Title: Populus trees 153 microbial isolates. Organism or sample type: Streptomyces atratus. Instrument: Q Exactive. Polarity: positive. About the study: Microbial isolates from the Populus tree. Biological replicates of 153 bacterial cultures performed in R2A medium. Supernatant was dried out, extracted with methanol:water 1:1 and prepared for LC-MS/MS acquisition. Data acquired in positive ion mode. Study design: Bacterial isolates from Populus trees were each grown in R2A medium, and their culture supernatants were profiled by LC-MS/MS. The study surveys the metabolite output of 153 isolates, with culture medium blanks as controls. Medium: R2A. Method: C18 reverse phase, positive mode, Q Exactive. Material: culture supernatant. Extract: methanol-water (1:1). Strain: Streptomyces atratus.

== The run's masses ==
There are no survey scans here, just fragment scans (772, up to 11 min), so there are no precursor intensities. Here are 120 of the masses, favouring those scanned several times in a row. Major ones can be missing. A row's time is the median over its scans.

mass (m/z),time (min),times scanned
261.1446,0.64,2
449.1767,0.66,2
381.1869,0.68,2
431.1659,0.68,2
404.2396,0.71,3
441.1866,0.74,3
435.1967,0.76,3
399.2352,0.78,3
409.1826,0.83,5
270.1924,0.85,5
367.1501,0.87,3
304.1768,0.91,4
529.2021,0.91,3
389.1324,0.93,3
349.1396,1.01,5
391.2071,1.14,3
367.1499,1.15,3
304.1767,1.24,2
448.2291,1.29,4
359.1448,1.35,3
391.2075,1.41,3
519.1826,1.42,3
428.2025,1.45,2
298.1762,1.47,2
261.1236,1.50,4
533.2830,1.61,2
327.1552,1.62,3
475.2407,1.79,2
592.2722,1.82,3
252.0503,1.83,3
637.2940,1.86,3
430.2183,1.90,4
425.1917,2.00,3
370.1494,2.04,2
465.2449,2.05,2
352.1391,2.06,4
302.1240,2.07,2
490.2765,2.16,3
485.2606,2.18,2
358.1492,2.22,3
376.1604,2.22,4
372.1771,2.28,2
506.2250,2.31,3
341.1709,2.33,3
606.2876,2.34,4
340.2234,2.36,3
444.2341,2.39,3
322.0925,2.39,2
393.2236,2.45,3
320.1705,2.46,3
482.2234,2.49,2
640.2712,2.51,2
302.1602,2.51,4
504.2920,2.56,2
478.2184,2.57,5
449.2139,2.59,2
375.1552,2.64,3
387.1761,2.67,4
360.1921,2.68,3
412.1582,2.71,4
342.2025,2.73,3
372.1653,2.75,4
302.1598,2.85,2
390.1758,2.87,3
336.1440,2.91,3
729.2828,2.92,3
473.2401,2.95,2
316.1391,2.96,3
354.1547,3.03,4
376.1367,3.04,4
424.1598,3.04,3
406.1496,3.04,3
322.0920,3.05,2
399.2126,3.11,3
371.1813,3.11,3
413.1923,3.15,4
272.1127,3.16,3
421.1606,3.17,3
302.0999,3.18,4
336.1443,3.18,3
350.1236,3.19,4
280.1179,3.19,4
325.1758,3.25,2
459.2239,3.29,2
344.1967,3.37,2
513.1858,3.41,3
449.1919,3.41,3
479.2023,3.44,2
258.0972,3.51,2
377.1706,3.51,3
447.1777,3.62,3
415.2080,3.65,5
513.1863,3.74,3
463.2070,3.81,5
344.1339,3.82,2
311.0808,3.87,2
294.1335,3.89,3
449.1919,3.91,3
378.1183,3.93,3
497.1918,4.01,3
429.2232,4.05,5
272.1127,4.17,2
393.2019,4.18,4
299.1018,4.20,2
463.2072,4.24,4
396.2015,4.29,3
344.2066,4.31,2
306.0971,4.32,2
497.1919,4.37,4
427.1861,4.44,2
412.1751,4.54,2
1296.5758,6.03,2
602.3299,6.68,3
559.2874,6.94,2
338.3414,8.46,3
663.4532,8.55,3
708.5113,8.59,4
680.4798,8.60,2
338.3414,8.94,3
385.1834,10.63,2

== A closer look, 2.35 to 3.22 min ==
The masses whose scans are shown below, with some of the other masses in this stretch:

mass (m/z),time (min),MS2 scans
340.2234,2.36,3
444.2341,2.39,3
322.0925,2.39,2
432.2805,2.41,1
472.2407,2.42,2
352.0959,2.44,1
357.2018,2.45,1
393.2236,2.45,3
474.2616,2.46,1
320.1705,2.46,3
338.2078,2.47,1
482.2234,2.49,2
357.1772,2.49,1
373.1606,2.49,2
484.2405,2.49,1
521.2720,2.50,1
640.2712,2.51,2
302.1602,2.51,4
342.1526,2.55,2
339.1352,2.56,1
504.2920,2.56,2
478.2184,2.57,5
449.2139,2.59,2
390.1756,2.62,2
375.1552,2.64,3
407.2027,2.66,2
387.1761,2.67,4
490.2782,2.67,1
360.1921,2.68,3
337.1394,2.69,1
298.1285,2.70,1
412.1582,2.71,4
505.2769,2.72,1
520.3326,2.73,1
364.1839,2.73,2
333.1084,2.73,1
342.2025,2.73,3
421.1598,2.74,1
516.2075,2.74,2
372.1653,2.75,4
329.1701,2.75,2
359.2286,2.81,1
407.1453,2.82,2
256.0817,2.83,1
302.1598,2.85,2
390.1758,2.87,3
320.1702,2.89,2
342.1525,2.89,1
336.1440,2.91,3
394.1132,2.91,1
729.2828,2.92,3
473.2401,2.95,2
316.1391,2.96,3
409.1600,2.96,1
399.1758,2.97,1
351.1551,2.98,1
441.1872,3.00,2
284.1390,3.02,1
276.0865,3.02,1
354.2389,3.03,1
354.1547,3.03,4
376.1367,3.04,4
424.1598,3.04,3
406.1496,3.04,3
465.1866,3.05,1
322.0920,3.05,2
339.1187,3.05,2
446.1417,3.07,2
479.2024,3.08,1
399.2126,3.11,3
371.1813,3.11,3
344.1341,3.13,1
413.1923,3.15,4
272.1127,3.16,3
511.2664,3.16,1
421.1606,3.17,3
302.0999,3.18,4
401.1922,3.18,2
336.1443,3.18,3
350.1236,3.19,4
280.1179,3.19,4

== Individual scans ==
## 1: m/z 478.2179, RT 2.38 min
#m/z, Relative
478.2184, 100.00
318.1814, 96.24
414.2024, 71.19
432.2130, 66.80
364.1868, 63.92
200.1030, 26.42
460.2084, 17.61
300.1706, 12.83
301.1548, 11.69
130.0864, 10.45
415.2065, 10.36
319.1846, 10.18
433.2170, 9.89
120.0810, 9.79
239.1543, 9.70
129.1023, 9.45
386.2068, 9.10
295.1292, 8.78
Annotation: Likely formula C23H31N3O8 ([M+H]+, ion C23H32N3O8+). Estimated probability 0.94. Class: Carboxylic acids and derivatives.
Peak formulas, by exact mass: 120.0810: C8H10N+ | 129.1023: C6H13N2O+ | 130.0864: C6H12NO2+ | 200.1030: C8H14N3O3+ | 239.1543: C16H19N2+ | 295.1292: C14H19N2O5+ | 300.1706: C17H22N3O2+ | 301.1548: C17H21N2O3+ | 318.1814: C17H24N3O3+ | 364.1868: C18H26N3O5+ | 386.2068: C21H28N3O4+ (loss of C2H4O4) | 414.2024: C22H28N3O5+ (loss of CH2O2 + H2O) | 432.2130: C22H30N3O6+ (loss of CH2O2) | 460.2084: C23H30N3O7+ (loss of H2O) | 478.2184: C23H32N3O8+ (precursor)

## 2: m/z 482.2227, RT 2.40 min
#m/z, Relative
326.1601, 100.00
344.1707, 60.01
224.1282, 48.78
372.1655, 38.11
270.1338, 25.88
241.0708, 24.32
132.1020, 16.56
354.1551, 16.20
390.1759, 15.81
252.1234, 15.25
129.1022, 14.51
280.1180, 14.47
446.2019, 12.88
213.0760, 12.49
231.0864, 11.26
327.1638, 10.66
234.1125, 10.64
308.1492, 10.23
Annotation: Reads as calcium adduct ion (CaC15H39N4O9Na+). Estimated probability 0.61.

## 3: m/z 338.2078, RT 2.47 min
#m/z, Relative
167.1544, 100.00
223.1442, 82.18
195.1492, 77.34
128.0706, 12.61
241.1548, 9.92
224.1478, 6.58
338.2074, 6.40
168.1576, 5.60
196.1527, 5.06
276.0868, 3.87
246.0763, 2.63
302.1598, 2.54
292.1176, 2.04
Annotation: Likely formula C17H27N3O4 ([M+H]+, ion C17H28N3O4+). Estimated probability 0.89. Class: Carboxylic acids and derivatives.
Peak formulas, by exact mass: 128.0706: C6H10NO2+ | 167.1544: C10H19N2+ | 195.1492: C11H19N2O+ | 223.1442: C12H19N2O2+ | 241.1548: C12H21N2O3+ (loss of C5H7NO) | 338.2074: C17H28N3O4+ (precursor)

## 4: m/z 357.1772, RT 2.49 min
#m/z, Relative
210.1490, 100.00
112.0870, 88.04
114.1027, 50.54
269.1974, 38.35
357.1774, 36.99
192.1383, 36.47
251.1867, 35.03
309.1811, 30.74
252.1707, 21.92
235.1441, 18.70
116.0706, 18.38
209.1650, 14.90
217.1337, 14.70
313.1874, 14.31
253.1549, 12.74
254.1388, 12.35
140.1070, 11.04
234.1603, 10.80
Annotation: Best ion formula, uncertain: C15H25N4O6+. May be an in-source fragment. Estimated probability 0.54.
Peak formulas, by exact mass: 112.0870: C5H10N3+ | 114.1027: C5H12N3+ | 116.0706: C5H10NO2+ | 140.1070: C8H14NO+ | 192.1383: C12H18NO+ | 209.1650: C12H21N2O+ | 210.1490: C12H20NO2+ | 217.1337: C13H17N2O+ | 234.1603: C13H20N3O+ | 235.1441: C13H19N2O2+ | 251.1867: C13H23N4O+ | 252.1707: C13H22N3O2+ | 253.1549: C13H21N2O3+ | 254.1388: C13H20NO4+ | 269.1974: C13H25N4O2+ (loss of C2O4) | 313.1874: C14H25N4O4+ (loss of CO2) | 357.1774: C15H25N4O6+ (precursor)

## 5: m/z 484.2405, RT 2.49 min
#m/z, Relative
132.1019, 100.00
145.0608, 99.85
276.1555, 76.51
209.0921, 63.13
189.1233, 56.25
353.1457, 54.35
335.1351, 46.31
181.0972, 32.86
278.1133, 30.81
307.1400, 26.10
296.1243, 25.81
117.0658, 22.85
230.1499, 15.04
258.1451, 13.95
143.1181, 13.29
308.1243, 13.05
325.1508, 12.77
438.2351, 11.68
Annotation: Likely formula C21H33N5O8 ([M+H]+, ion C21H34N5O8+). Estimated probability 0.79.
Peak formulas, by exact mass: 117.0658: C4H9N2O2+ | 132.1019: C6H14NO2+ | 143.1181: C7H15N2O+ | 145.0608: C5H9N2O3+ | 181.0972: C9H13N2O2+ | 189.1233: C8H17N2O3+ | 209.0921: C10H13N2O3+ | 230.1499: C10H20N3O3+ | 258.1451: C11H20N3O4+ | 276.1555: C11H22N3O5+ | 278.1133: C13H16N3O4+ | 296.1243: C13H18N3O5+ | 308.1243: C14H18N3O5+ | 325.1508: C14H21N4O5+ | 335.1351: C15H19N4O5+ | 353.1457: C15H21N4O6+ | 438.2351: C20H32N5O6+ (loss of CH2O2)

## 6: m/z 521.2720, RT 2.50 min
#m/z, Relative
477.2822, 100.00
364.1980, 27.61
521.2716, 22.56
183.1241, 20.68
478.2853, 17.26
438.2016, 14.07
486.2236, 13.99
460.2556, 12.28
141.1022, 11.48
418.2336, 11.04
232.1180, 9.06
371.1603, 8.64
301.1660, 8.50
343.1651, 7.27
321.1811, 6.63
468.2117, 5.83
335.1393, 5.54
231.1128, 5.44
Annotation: Best ion formula, uncertain: C24H37N6O7+. Estimated probability 0.60.
Peak formulas, by exact mass: 141.1022: C7H13N2O+ | 183.1241: C8H15N4O+ | 231.1128: C13H15N2O2+ | 232.1180: C10H18NO5+ | 321.1811: C17H25N2O4+ | 343.1651: C19H23N2O4+ | 364.1980: C17H26N5O4+ | 371.1603: C20H23N2O5+ | 418.2336: C22H32N3O5+ | 460.2556: C23H34N5O5+ (loss of CH3NO2) | 477.2822: C23H37N6O5+ (loss of CO2) | 521.2716: C24H37N6O7+ (precursor)

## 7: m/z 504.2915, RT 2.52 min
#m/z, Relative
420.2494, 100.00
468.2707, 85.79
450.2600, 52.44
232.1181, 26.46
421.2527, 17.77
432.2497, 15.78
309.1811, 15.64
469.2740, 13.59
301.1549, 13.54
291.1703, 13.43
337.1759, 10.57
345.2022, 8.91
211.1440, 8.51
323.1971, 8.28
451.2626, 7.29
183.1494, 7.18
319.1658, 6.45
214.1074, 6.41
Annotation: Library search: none. No confident formula. Precursor loses 2 H2O to 468.2707, 3 H2O to 450.2600.

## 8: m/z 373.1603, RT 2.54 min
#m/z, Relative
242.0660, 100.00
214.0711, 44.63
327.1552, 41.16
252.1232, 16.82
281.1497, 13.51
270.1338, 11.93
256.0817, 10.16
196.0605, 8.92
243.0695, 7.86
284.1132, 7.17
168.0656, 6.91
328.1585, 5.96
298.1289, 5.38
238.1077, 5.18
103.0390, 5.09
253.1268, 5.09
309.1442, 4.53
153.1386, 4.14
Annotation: Likely formula C16H24N2O8 ([M+H]+, ion C16H25N2O8+). Estimated probability 0.94. Class: Carboxylic acids and derivatives.
Peak formulas, by exact mass: 103.0390: C4H7O3+ | 153.1386: C9H17N2+ | 168.0656: C8H10NO3+ | 196.0605: C9H10NO4+ | 214.0711: C9H12NO5+ | 238.1077: C12H16NO4+ | 242.0660: C10H12NO6+ | 252.1232: C13H18NO4+ | 256.0817: C11H14NO6+ | 270.1338: C13H20NO5+ | 281.1497: C14H21N2O4+ (loss of C2H4O4) | 284.1132: C13H18NO6+ (loss of C3H7NO2) | 298.1289: C14H20NO6+ (loss of C2H5NO2) | 309.1442: C15H21N2O5+ (loss of CH2O2 + H2O) | 327.1552: C15H23N2O6+ (loss of CH2O2)

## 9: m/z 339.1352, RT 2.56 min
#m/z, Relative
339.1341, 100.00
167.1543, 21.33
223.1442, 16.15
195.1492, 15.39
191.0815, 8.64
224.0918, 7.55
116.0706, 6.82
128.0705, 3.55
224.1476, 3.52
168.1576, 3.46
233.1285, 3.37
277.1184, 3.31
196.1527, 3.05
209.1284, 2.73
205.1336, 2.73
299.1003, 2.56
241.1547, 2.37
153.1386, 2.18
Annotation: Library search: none. Candidate ion formulas, none certain: C14H24N2NaO4S+, score 0.23. By mass alone: 153.1386 C9H17N2+, 128.0705 C6H10NO2+, 116.0706 C5H10NO2+.

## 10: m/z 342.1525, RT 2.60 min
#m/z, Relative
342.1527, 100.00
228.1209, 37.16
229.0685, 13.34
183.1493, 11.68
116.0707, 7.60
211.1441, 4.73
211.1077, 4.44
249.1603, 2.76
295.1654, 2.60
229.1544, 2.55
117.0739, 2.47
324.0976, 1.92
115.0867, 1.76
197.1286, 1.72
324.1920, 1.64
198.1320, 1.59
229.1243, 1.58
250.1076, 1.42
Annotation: Likely formula C14H25NO7 ([M+Na]+, ion C14H25NNaO7+). Estimated probability 0.93. Class: Carboxylic acids and derivatives. This ion alone may not settle the call.
Peak formulas, by exact mass: 116.0707: C5H10NO2+ | 228.1209: C9H19NNaO4+ | 229.0685: C8H14NaO6+ | 342.1527: C14H25NNaO7+ (precursor)

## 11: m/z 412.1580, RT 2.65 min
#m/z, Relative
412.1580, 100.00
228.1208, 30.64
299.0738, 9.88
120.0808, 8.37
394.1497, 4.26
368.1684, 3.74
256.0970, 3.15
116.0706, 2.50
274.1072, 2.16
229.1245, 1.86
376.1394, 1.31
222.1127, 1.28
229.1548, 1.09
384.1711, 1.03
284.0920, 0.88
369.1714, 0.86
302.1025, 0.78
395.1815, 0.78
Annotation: Likely formula C17H27NO9 ([M+Na]+, ion C17H27NNaO9+). Estimated probability 0.91. Class: Carboxylic acids and derivatives. This ion alone may not settle the call.
Peak formulas, by exact mass: 116.0706: C5H10NO2+ | 120.0808: C8H10N+ | 222.1127: C12H16NO3+ | 228.1208: C9H19NNaO4+ | 256.0970: C15H14NO3+ | 274.1072: C15H16NO4+ | 299.0738: C11H16NaO8+ | 368.1684: C16H27NNaO7+ (loss of CO2) | 412.1580: C17H27NNaO9+ (precursor)

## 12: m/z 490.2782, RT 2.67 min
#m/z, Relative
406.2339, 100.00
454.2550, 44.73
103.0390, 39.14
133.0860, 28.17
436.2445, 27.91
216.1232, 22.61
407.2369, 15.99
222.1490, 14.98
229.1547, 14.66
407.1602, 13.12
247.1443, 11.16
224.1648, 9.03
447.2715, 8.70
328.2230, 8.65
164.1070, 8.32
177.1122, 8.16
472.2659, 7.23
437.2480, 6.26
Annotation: Best ion formula, uncertain: C22H40N3O9+. A better scan would help confirm this. Estimated probability 0.69.
Peak formulas, by exact mass: 103.0390: C4H7O3+ | 133.0860: C6H13O3+ | 164.1070: C10H14NO+ | 177.1122: C8H17O4+ | 216.1232: C10H18NO4+ | 222.1490: C13H20NO2+ | 224.1648: C13H22NO2+ | 229.1547: C11H21N2O3+ | 247.1443: C14H19N2O2+ | 328.2230: C16H30N3O4+ | 406.2339: C21H32N3O5+ | 436.2445: C22H34N3O6+ (loss of 3 H2O) | 447.2715: C21H39N2O8+ (loss of HNCO) | 454.2550: C22H36N3O7+ (loss of 2 H2O) | 472.2659: C22H38N3O8+ (loss of H2O)

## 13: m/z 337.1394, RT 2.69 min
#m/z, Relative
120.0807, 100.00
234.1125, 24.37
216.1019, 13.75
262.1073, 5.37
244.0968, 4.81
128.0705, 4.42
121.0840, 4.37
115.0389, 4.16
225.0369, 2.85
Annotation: Likely formula C16H20N2O6 ([M+H]+, ion C16H21N2O6+). Estimated probability 0.99. Class: Carboxylic acids and derivatives.
Chance of each structure for C16H20N2O6 [M+H]+: 0.12 O=C(O)CCCC(=O)NC(Cc1ccccc1)C(=O)NCC(=O)O (in silico) | 0.88 something else
Peak formulas, by exact mass: 115.0389: C5H7O3+ | 120.0807: C8H10N+ | 128.0705: C6H10NO2+ | 216.1019: C13H14NO2+ | 234.1125: C13H16NO3+ | 244.0968: C14H14NO3+ (loss of C2H7NO3) | 262.1073: C14H16NO4+ (loss of C2H5NO2)

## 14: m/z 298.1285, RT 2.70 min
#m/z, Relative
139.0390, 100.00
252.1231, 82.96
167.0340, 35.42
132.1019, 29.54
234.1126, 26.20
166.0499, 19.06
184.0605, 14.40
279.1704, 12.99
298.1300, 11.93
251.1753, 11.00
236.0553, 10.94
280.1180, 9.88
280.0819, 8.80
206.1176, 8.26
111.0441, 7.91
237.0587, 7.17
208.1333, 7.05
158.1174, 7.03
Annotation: Composition C14H20NO6+; not identified further. Estimated probability 1.00. Class: Carboxylic acids and derivatives.
Peak formulas, by exact mass: 111.0441: C6H7O2+ | 132.1019: C6H14NO2+ | 139.0390: C7H7O3+ | 158.1174: C8H16NO2+ | 166.0499: C8H8NO3+ | 167.0340: C8H7O4+ | 184.0605: C8H10NO4+ | 206.1176: C12H16NO2+ (loss of C2H4O4) | 208.1333: C12H18NO2+ (loss of C2H2O4) | 234.1126: C13H16NO3+ (loss of CH2O2 + H2O) | 236.0553: C11H10NO5+ | 252.1231: C13H18NO4+ (loss of CH2O2) | 280.1180: C14H18NO5+ (loss of H2O) | 298.1300: C14H20NO6+ (precursor)

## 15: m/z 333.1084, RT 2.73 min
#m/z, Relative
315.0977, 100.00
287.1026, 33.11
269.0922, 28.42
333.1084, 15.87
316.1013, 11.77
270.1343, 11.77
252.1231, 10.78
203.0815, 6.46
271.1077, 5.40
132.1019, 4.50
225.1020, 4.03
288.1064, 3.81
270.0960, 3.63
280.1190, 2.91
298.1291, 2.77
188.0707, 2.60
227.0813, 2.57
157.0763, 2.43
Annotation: Likely formula C16H16N2O6 ([M+H]+, ion C16H17N2O6+). Estimated probability 0.87.
Chance of each structure for C16H16N2O6 [M+H]+: 0.07 O=C(O)CCC(=O)C(=O)NC(Cc1c[nH]c2ccccc12)C(=O)O (in silico) | 0.04 O=C(O)CCC1(C(=O)O)NC(C(=O)O)Cc2c1[nH]c1ccccc21 | 0.89 something else
Peak formulas, by exact mass: 203.0815: C11H11N2O2+ | 225.1020: C14H13N2O+ | 269.0922: C15H13N2O3+ (loss of CH2O2 + H2O) | 271.1077: C15H15N2O3+ (loss of CH2O3) | 287.1026: C15H15N2O4+ (loss of CH2O2) | 315.0977: C16H15N2O5+ (loss of H2O) | 333.1084: C16H17N2O6+ (precursor)

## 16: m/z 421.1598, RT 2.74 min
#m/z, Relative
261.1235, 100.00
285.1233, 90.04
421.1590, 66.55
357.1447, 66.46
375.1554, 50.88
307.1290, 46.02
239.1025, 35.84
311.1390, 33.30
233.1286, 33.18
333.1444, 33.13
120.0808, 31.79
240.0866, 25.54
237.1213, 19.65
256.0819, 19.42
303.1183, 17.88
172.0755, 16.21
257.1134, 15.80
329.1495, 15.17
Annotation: Likely formula C20H24N2O8 ([M+H]+, ion C20H25N2O8+). Estimated probability 0.95. Class: Carboxylic acids and derivatives.
Peak formulas, by exact mass: 120.0808: C8H10N+ | 172.0755: C11H10NO+ | 233.1286: C13H17N2O2+ | 239.1025: C11H15N2O4+ | 240.0866: C11H14NO5+ | 256.0819: C11H14NO6+ | 257.1134: C11H17N2O5+ | 261.1235: C14H17N2O3+ | 285.1233: C16H17N2O3+ | 303.1183: C12H19N2O7+ | 307.1290: C15H19N2O5+ | 311.1390: C18H19N2O3+ | 329.1495: C18H21N2O4+ (loss of C2H4O4) | 333.1444: C17H21N2O5+ (loss of C3H4O3) | 357.1447: C19H21N2O5+ (loss of CH2O2 + H2O) | 375.1554: C19H23N2O6+ (loss of CH2O2) | 421.1590: C20H25N2O8+ (precursor)

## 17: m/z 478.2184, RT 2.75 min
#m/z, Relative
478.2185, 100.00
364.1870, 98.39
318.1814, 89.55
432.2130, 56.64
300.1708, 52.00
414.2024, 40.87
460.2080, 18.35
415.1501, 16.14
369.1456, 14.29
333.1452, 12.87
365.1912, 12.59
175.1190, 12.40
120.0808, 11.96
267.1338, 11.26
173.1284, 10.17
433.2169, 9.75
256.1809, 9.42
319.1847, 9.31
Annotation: Likely formula C23H31N3O8 ([M+H]+, ion C23H32N3O8+). Estimated probability 0.91. Class: Carboxylic acids and derivatives.
Peak formulas, by exact mass: 120.0808: C8H10N+ | 173.1284: C8H17N2O2+ | 256.1809: C16H22N3+ | 267.1338: C13H19N2O4+ | 300.1708: C17H22N3O2+ | 318.1814: C17H24N3O3+ | 333.1452: C17H21N2O5+ | 364.1870: C18H26N3O5+ | 369.1456: C20H21N2O5+ | 414.2024: C22H28N3O5+ (loss of CH2O2 + H2O) | 415.1501: C21H23N2O7+ | 432.2130: C22H30N3O6+ (loss of CH2O2) | 460.2080: C23H30N3O7+ (loss of H2O) | 478.2185: C23H32N3O8+ (precursor)

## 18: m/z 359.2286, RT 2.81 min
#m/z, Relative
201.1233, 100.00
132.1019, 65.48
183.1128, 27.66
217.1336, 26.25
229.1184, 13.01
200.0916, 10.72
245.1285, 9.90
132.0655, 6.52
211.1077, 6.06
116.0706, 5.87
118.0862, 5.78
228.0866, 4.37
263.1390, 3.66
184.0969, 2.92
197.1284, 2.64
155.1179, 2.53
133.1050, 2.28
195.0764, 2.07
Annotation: Composition C16H31N4O5+; not identified further. Estimated probability 0.97.
Peak formulas, by exact mass: 116.0706: C5H10NO2+ | 118.0862: C5H12NO2+ | 132.0655: C5H10NO3+ | 132.1019: C6H14NO2+ | 183.1128: C9H15N2O2+ | 200.0916: C9H14NO4+ | 201.1233: C9H17N2O3+ | 211.1077: C10H15N2O3+ | 217.1336: C13H17N2O+ | 228.0866: C10H14NO5+ | 229.1184: C10H17N2O4+ | 245.1285: C14H17N2O2+

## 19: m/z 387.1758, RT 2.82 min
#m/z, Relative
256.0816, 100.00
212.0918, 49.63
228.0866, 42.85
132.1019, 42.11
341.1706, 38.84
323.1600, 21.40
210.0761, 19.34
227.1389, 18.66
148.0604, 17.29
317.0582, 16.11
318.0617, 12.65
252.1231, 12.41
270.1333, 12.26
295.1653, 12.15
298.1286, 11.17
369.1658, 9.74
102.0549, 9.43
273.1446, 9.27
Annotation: Likely formula C17H26N2O8 ([M+H]+, ion C17H27N2O8+). Estimated probability 0.97. Class: Carboxylic acids and derivatives.
Peak formulas, by exact mass: 102.0549: C4H8NO2+ | 132.1019: C6H14NO2+ | 148.0604: C5H10NO4+ | 210.0761: C10H12NO4+ | 212.0918: C10H14NO4+ | 227.1389: C11H19N2O3+ | 228.0866: C10H14NO5+ | 252.1231: C13H18NO4+ | 256.0816: C11H14NO6+ | 270.1333: C13H20NO5+ | 273.1446: C12H21N2O5+ | 295.1653: C15H23N2O4+ (loss of C2H4O4) | 298.1286: C14H20NO6+ (loss of C3H7NO2) | 323.1600: C16H23N2O5+ (loss of CH2O2 + H2O) | 341.1706: C16H25N2O6+ (loss of CH2O2) | 369.1658: C17H25N2O7+ (loss of H2O)

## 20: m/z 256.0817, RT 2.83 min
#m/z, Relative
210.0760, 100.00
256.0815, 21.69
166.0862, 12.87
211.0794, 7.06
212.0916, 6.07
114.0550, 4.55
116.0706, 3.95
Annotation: Composition C11H14NO6+; not identified further. Estimated probability 1.00. Class: Carboxylic acids and derivatives.
Peak formulas, by exact mass: 114.0550: C5H8NO2+ | 166.0862: C9H12NO2+ (loss of C2H2O4) | 210.0760: C10H12NO4+ (loss of CH2O2) | 212.0916: C10H14NO4+ (loss of CO2) | 256.0815: C11H14NO6+ (precursor)

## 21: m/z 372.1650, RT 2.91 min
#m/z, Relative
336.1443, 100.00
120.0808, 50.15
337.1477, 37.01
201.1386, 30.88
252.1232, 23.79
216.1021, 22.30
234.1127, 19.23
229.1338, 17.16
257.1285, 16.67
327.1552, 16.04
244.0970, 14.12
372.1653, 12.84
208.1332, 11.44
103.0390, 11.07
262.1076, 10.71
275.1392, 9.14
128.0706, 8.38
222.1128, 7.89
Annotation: Likely formula C17H25NO8 ([M+H]+, ion C17H26NO8+). Estimated probability 0.93.
Peak formulas, by exact mass: 103.0390: C4H7O3+ | 120.0808: C8H10N+ | 128.0706: C6H10NO2+ | 208.1332: C12H18NO2+ | 222.1128: C12H16NO3+ | 234.1127: C13H16NO3+ | 244.0970: C14H14NO3+ | 252.1232: C13H18NO4+ | 262.1076: C14H16NO4+ | 336.1443: C17H22NO6+ (loss of 2 H2O) | 372.1653: C17H26NO8+ (precursor)

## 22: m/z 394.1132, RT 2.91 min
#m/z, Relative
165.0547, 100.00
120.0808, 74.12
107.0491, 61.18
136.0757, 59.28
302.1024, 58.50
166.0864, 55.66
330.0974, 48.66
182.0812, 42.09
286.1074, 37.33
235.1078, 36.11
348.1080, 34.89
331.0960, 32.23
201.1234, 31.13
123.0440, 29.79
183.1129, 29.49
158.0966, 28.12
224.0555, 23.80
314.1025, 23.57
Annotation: Likely formula C18H19NO9 ([M+H]+, ion C18H20NO9+). Estimated probability 0.96. Class: Carboxylic acids and derivatives.
Peak formulas, by exact mass: 107.0491: C7H7O+ | 120.0808: C8H10N+ | 123.0440: C7H7O2+ | 136.0757: C8H10NO+ | 158.0966: C11H12N+ | 165.0547: C9H9O3+ | 166.0864: C9H12NO2+ | 182.0812: C9H12NO3+ | 224.0555: C10H10NO5+ | 286.1074: C16H16NO4+ | 302.1024: C16H16NO5+ (loss of C2H4O4) | 314.1025: C17H16NO5+ (loss of CH4O4) | 330.0974: C17H16NO6+ (loss of CH2O2 + H2O) | 348.1080: C17H18NO7+ (loss of CH2O2)

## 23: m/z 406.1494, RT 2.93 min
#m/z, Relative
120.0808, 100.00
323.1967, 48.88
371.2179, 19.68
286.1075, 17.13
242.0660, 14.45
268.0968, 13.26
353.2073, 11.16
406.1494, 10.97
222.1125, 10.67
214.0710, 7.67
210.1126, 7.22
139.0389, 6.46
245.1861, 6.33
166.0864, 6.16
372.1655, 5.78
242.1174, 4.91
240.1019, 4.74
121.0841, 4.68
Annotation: Composition C20H24NO8+; not identified further. Estimated probability 0.91. Class: Carboxylic acids and derivatives.
Peak formulas, by exact mass: 120.0808: C8H10N+ | 139.0389: C7H7O3+ | 166.0864: C9H12NO2+ | 210.1126: C11H16NO3+ | 214.0710: C9H12NO5+ | 222.1125: C12H16NO3+ | 240.1019: C15H14NO2+ | 242.0660: C10H12NO6+ | 242.1174: C15H16NO2+ | 268.0968: C16H14NO3+ | 286.1075: C16H16NO4+ | 406.1494: C20H24NO8+ (precursor)

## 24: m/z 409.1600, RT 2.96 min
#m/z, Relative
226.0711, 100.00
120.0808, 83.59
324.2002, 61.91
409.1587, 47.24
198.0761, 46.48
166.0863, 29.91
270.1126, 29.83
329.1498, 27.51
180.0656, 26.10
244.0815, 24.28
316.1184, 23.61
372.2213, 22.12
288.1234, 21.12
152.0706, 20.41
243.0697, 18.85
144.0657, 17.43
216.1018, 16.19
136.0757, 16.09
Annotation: Likely formula C19H24N2O8 ([M+H]+, ion C19H25N2O8+). Estimated probability 0.95. Class: Carboxylic acids and derivatives.
Peak formulas, by exact mass: 120.0808: C8H10N+ | 136.0757: C8H10NO+ | 144.0657: C6H10NO3+ | 152.0706: C8H10NO2+ | 166.0863: C9H12NO2+ | 180.0656: C9H10NO3+ | 198.0761: C9H12NO4+ | 216.1018: C13H14NO2+ | 226.0711: C10H12NO5+ | 244.0815: C10H14NO6+ | 270.1126: C16H16NO3+ | 288.1234: C16H18NO4+ | 316.1184: C17H18NO5+ (loss of C2H7NO3) | 329.1498: C18H21N2O4+ (loss of CH4O4) | 409.1587: C19H25N2O8+ (precursor)

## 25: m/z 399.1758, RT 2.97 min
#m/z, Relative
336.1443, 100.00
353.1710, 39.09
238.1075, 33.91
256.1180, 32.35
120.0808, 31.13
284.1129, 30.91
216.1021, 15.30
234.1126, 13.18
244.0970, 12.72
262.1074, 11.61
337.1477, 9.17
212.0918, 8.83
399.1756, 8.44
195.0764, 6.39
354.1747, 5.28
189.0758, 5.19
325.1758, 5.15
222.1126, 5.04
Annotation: Likely formula C18H26N2O8 ([M+H]+, ion C18H27N2O8+). Estimated probability 0.93. Class: Carboxylic acids and derivatives.
Peak formulas, by exact mass: 120.0808: C8H10N+ | 189.0758: C8H13O5+ | 195.0764: C9H11N2O3+ | 212.0918: C10H14NO4+ | 216.1021: C13H14NO2+ | 222.1126: C12H16NO3+ | 234.1126: C13H16NO3+ | 238.1075: C12H16NO4+ | 256.1180: C12H18NO5+ | 262.1074: C14H16NO4+ | 284.1129: C13H18NO6+ | 325.1758: C16H25N2O5+ (loss of C2H2O3) | 336.1443: C17H22NO6+ (loss of CH5NO2) | 353.1710: C17H25N2O6+ (loss of CH2O2) | 399.1756: C18H27N2O8+ (precursor)

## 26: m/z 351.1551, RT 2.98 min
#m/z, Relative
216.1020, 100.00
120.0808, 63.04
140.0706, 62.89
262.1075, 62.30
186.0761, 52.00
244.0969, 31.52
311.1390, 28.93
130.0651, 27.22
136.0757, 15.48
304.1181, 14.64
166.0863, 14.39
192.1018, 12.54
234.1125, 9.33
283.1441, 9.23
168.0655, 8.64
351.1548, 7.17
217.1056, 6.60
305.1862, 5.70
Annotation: Likely formula C17H22N2O6 ([M+H]+, ion C17H23N2O6+). Estimated probability 0.96. Class: Carboxylic acids and derivatives.
Peak formulas, by exact mass: 120.0808: C8H10N+ | 130.0651: C9H8N+ | 136.0757: C8H10NO+ | 140.0706: C7H10NO2+ | 166.0863: C9H12NO2+ | 168.0655: C8H10NO3+ | 186.0761: C8H12NO4+ | 192.1018: C11H14NO2+ | 216.1020: C13H14NO2+ | 234.1125: C13H16NO3+ | 244.0969: C14H14NO3+ | 262.1075: C14H16NO4+ (loss of C3H7NO2) | 304.1181: C16H18NO5+ (loss of CH5NO) | 351.1548: C17H23N2O6+ (precursor)

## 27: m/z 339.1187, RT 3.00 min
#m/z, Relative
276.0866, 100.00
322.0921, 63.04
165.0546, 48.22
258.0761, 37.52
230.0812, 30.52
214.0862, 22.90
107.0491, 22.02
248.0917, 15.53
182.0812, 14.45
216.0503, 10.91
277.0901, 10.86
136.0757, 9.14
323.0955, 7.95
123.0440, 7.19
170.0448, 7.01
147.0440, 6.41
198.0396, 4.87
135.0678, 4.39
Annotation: Composition C15H19N2O7+; not identified further. Estimated probability 1.00. Class: Carboxylic acids and derivatives.
Peak formulas, by exact mass: 107.0491: C7H7O+ | 123.0440: C7H7O2+ | 136.0757: C8H10NO+ | 147.0440: C9H7O2+ | 165.0546: C9H9O3+ | 170.0448: C7H8NO4+ | 182.0812: C9H12NO3+ | 198.0396: C8H8NO5+ | 214.0862: C13H12NO2+ | 216.0503: C8H10NO6+ | 230.0812: C13H12NO3+ | 248.0917: C13H14NO4+ (loss of C2H5NO3) | 258.0761: C14H12NO4+ | 276.0866: C14H14NO5+ (loss of CH5NO2) | 322.0921: C15H16NO7+ (loss of NH3)

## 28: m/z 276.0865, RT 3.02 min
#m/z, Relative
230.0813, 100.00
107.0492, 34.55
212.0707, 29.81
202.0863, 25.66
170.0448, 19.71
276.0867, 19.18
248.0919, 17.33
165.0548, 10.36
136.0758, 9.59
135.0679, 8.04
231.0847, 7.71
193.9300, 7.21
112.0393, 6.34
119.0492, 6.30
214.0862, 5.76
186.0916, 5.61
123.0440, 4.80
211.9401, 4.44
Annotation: Composition C14H14NO5+; not identified further. Estimated probability 1.00. Class: Carboxylic acids and derivatives.
Peak formulas, by exact mass: 107.0492: C7H7O+ | 112.0393: C5H6NO2+ | 119.0492: C8H7O+ | 123.0440: C7H7O2+ | 136.0758: C8H10NO+ | 165.0548: C9H9O3+ | 170.0448: C7H8NO4+ | 186.0916: C12H12NO+ (loss of C2H2O4) | 202.0863: C12H12NO2+ (loss of C2H2O3) | 212.0707: C13H10NO2+ (loss of CH2O2 + H2O) | 214.0862: C13H12NO2+ (loss of CH2O3) | 230.0813: C13H12NO3+ (loss of CH2O2) | 248.0919: C13H14NO4+ (loss of CO) | 276.0867: C14H14NO5+ (precursor)

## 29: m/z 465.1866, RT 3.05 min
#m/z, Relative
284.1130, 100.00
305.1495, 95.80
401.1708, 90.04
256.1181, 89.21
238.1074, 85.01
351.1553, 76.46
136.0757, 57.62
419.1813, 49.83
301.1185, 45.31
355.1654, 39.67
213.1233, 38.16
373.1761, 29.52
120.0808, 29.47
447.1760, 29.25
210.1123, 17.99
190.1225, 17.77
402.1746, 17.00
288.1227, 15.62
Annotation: Likely formula C22H28N2O9 ([M+H]+, ion C22H29N2O9+). Estimated probability 0.88.
Peak formulas, by exact mass: 120.0808: C8H10N+ | 136.0757: C8H10NO+ | 190.1225: C12H16NO+ | 210.1123: C11H16NO3+ | 213.1233: C10H17N2O3+ | 238.1074: C12H16NO4+ | 256.1181: C12H18NO5+ | 284.1130: C13H18NO6+ | 288.1227: C16H18NO4+ | 301.1185: C16H17N2O4+ | 305.1495: C16H21N2O4+ | 351.1553: C17H23N2O6+ | 355.1654: C20H23N2O4+ | 373.1761: C20H25N2O5+ (loss of C2H4O4) | 401.1708: C21H25N2O6+ (loss of CH2O2 + H2O) | 419.1813: C21H27N2O7+ (loss of CH2O2) | 447.1760: C22H27N2O8+ (loss of H2O)

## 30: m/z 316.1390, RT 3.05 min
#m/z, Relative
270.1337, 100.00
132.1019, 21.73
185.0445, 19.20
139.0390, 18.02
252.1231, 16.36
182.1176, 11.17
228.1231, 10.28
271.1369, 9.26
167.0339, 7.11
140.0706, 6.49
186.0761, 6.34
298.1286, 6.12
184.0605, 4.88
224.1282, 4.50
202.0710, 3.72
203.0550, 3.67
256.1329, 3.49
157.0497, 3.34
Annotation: Likely formula C14H21NO7 ([M+H]+, ion C14H22NO7+). Estimated probability 0.88. Class: Carboxylic acids and derivatives.
Peak formulas, by exact mass: 132.1019: C6H14NO2+ | 139.0390: C7H7O3+ | 140.0706: C7H10NO2+ | 167.0339: C8H7O4+ | 182.1176: C10H16NO2+ | 184.0605: C8H10NO4+ | 185.0445: C8H9O5+ | 186.0761: C8H12NO4+ | 224.1282: C12H18NO3+ (loss of C2H4O4) | 228.1231: C11H18NO4+ (loss of C3H4O3) | 252.1231: C13H18NO4+ (loss of CH2O2 + H2O) | 270.1337: C13H20NO5+ (loss of CH2O2) | 298.1286: C14H20NO6+ (loss of H2O)

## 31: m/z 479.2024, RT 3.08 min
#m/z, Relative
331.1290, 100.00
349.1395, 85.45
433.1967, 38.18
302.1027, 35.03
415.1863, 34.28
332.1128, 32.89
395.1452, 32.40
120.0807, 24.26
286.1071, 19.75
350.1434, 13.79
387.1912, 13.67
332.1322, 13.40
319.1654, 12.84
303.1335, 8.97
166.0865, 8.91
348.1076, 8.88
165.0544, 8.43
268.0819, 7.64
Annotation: Likely formula C23H30N2O9 ([M+H]+, ion C23H31N2O9+). Estimated probability 0.95. Class: Carboxylic acids and derivatives.
Peak formulas, by exact mass: 120.0807: C8H10N+ | 165.0544: C9H9O3+ | 166.0865: C9H12NO2+ | 268.0819: C12H14NO6+ | 286.1071: C16H16NO4+ | 302.1027: C16H16NO5+ | 303.1335: C16H19N2O4+ | 319.1654: C17H23N2O4+ | 331.1290: C17H19N2O5+ | 332.1128: C17H18NO6+ | 348.1076: C17H18NO7+ | 349.1395: C17H21N2O6+ | 387.1912: C21H27N2O5+ (loss of C2H4O4) | 395.1452: C18H23N2O8+ (loss of C5H8O) | 415.1863: C22H27N2O6+ (loss of CH2O2 + H2O) | 433.1967: C22H29N2O7+ (loss of CH2O2)

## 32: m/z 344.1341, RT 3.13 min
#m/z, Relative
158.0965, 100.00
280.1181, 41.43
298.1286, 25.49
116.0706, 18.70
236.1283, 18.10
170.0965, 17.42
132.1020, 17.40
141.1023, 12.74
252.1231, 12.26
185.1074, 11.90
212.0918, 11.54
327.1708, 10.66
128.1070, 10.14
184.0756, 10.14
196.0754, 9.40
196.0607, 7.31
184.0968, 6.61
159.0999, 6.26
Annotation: Likely formula C15H21NO8 ([M+H]+, ion C15H22NO8+). Estimated probability 0.95. Class: Carboxylic acids and derivatives.
Peak formulas, by exact mass: 116.0706: C5H10NO2+ | 128.1070: C7H14NO+ | 132.1020: C6H14NO2+ | 158.0965: C11H12N+ | 170.0965: C12H12N+ | 184.0756: C12H10NO+ | 184.0968: C9H14NO3+ | 196.0607: C9H10NO4+ | 196.0754: C13H10NO+ | 212.0918: C10H14NO4+ | 236.1283: C13H18NO3+ | 252.1231: C13H18NO4+ (loss of C2H4O4) | 280.1181: C14H18NO5+ (loss of CH2O2 + H2O) | 298.1286: C14H20NO6+ (loss of CH2O2)

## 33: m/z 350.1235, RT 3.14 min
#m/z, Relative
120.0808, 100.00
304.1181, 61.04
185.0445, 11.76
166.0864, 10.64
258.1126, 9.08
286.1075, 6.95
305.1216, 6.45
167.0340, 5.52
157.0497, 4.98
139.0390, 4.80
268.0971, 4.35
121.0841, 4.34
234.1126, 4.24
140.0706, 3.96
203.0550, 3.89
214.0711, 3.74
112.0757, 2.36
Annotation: Likely formula C17H19NO7 ([M+H]+, ion C17H20NO7+). Estimated probability 0.97. Class: Carboxylic acids and derivatives.
Peak formulas, by exact mass: 120.0808: C8H10N+ | 139.0390: C7H7O3+ | 157.0497: C7H9O4+ | 166.0864: C9H12NO2+ | 167.0340: C8H7O4+ | 185.0445: C8H9O5+ | 234.1126: C13H16NO3+ | 258.1126: C15H16NO3+ (loss of C2H4O4) | 268.0971: C16H14NO3+ | 286.1075: C16H16NO4+ (loss of CH2O2 + H2O) | 304.1181: C16H18NO5+ (loss of CH2O2)

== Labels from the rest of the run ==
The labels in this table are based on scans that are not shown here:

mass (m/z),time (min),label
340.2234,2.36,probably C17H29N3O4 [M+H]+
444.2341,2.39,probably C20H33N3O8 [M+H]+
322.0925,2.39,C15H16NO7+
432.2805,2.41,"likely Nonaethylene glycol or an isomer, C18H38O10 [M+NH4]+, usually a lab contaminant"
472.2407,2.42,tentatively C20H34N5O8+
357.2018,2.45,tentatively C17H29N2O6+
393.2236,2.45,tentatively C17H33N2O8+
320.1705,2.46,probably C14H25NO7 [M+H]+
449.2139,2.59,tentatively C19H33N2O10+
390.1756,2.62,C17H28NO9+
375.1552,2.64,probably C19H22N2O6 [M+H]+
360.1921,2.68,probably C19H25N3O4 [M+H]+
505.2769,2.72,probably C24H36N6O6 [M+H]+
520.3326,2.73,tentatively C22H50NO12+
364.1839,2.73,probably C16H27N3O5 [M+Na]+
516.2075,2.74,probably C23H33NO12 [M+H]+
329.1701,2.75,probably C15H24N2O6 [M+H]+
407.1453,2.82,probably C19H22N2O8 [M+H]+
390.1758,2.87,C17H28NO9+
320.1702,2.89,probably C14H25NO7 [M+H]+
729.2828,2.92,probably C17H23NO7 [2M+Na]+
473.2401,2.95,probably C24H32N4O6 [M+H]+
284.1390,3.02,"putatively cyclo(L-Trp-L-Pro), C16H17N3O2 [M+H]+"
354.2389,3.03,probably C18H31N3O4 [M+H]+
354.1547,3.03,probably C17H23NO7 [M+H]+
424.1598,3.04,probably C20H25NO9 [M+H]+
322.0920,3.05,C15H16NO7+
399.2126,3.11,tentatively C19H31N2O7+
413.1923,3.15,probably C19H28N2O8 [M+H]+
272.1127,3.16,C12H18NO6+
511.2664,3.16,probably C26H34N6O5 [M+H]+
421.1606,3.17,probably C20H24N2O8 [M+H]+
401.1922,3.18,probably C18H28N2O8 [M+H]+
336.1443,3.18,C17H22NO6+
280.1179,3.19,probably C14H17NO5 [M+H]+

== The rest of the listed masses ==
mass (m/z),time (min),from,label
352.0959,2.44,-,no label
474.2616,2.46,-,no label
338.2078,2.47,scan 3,probably C17H27N3O4 [M+H]+
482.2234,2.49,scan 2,probably a calcium adduct ion
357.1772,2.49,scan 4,tentatively C15H25N4O6+
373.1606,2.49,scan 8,probably C16H24N2O8 [M+H]+
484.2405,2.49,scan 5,probably C21H33N5O8 [M+H]+
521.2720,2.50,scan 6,tentatively C24H37N6O7+
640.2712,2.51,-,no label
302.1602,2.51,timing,probably [M+H-H2O]+ of the molecule that gives 320.1705 (C14H25NO7)
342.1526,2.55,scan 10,probably C14H25NO7 [M+Na]+
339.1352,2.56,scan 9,no label
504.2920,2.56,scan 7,no label
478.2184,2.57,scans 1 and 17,probably C23H31N3O8 [M+H]+
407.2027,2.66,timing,probably [M+NH4]+ of the molecule that gives 412.1582 (C17H27NO9)
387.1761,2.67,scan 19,probably C17H26N2O8 [M+H]+
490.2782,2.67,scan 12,tentatively C22H40N3O9+
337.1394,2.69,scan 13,probably C16H20N2O6 [M+H]+
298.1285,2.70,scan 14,C14H20NO6+
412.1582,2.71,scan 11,probably C17H27NO9 [M+Na]+
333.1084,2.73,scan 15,probably C16H16N2O6 [M+H]+
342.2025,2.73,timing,probably [M+H]+ of the molecule that gives 364.1839 (C16H27N3O5)
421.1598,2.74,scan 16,probably C20H24N2O8 [M+H]+
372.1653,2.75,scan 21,probably C17H25NO8 [M+H]+
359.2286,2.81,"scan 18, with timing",probably [M+NH4]+ of the molecule that gives 364.1839 (C16H27N3O5)
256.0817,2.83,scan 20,C11H14NO6+
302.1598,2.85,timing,probably [M+H-H2O]+ of the molecule that gives 320.1702 (C14H25NO7)
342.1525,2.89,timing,probably [M+Na]+ of the molecule that gives 320.1702 (C14H25NO7)
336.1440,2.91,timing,probably [M+H-H2O]+ of the molecule that gives 729.2828 (C17H23NO7)
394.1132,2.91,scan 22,probably C18H19NO9 [M+H]+
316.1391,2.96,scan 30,probably C14H21NO7 [M+H]+
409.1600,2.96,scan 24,probably C19H24N2O8 [M+H]+
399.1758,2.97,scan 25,probably C18H26N2O8 [M+H]+
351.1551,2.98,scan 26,probably C17H22N2O6 [M+H]+
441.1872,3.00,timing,probably [M+NH4]+ of the molecule that gives 424.1598 (C20H25NO9)
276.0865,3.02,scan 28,C14H14NO5+
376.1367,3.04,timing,probably [M+Na]+ of the molecule that gives 354.1547 (C17H23NO7)
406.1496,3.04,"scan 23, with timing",probably [M+H-H2O]+ of the molecule that gives 424.1598 (C20H25NO9)
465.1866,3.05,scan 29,probably C22H28N2O9 [M+H]+
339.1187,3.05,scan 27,C15H19N2O7+
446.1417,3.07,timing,probably [M+Na]+ of the molecule that gives 424.1598 (C20H25NO9)
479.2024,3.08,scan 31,probably C23H30N2O9 [M+H]+
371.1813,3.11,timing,probably [M+NH4]+ of the molecule that gives 354.1547 (C17H23NO7)
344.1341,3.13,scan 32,probably C15H21NO8 [M+H]+
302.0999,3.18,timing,probably [M+Na]+ of the molecule that gives 280.1179 (C14H17NO5)
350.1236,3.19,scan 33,probably C17H19NO7 [M+H]+

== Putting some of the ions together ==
- At 2.46 min, 2 masses probably come from one molecule, C14H25NO7: 320.1705 [M+H]+ and 302.1602 [M+H-H2O]+.
- At 2.71 min, 2 masses probably come from one molecule, C17H27NO9: 412.1582 [M+Na]+ and 407.2027 [M+NH4]+.
- At 2.73 min, 3 masses probably come from one molecule, C16H27N3O5: 364.1839 [M+Na]+, 342.2025 [M+H]+ and 359.2286 [M+NH4]+.
- At 2.89 min, 3 masses probably come from one molecule, C14H25NO7: 320.1702 [M+H]+, 342.1525 [M+Na]+ and 302.1598 [M+H-H2O]+.
- At 2.92 min, 2 masses probably come from one molecule, C17H23NO7: 729.2828 [2M+Na]+ and 336.1440 [M+H-H2O]+.
- At 3.03 min, 3 masses probably come from one molecule, C17H23NO7: 354.1547 [M+H]+, 376.1367 [M+Na]+ and 371.1813 [M+NH4]+.
- At 3.04 min, 4 masses probably come from one molecule, C20H25NO9: 424.1598 [M+H]+, 446.1417 [M+Na]+, 441.1872 [M+NH4]+ and 406.1496 [M+H-H2O]+.
- At 3.19 min, 2 masses probably come from one molecule, C14H17NO5: 280.1179 [M+H]+ and 302.0999 [M+Na]+.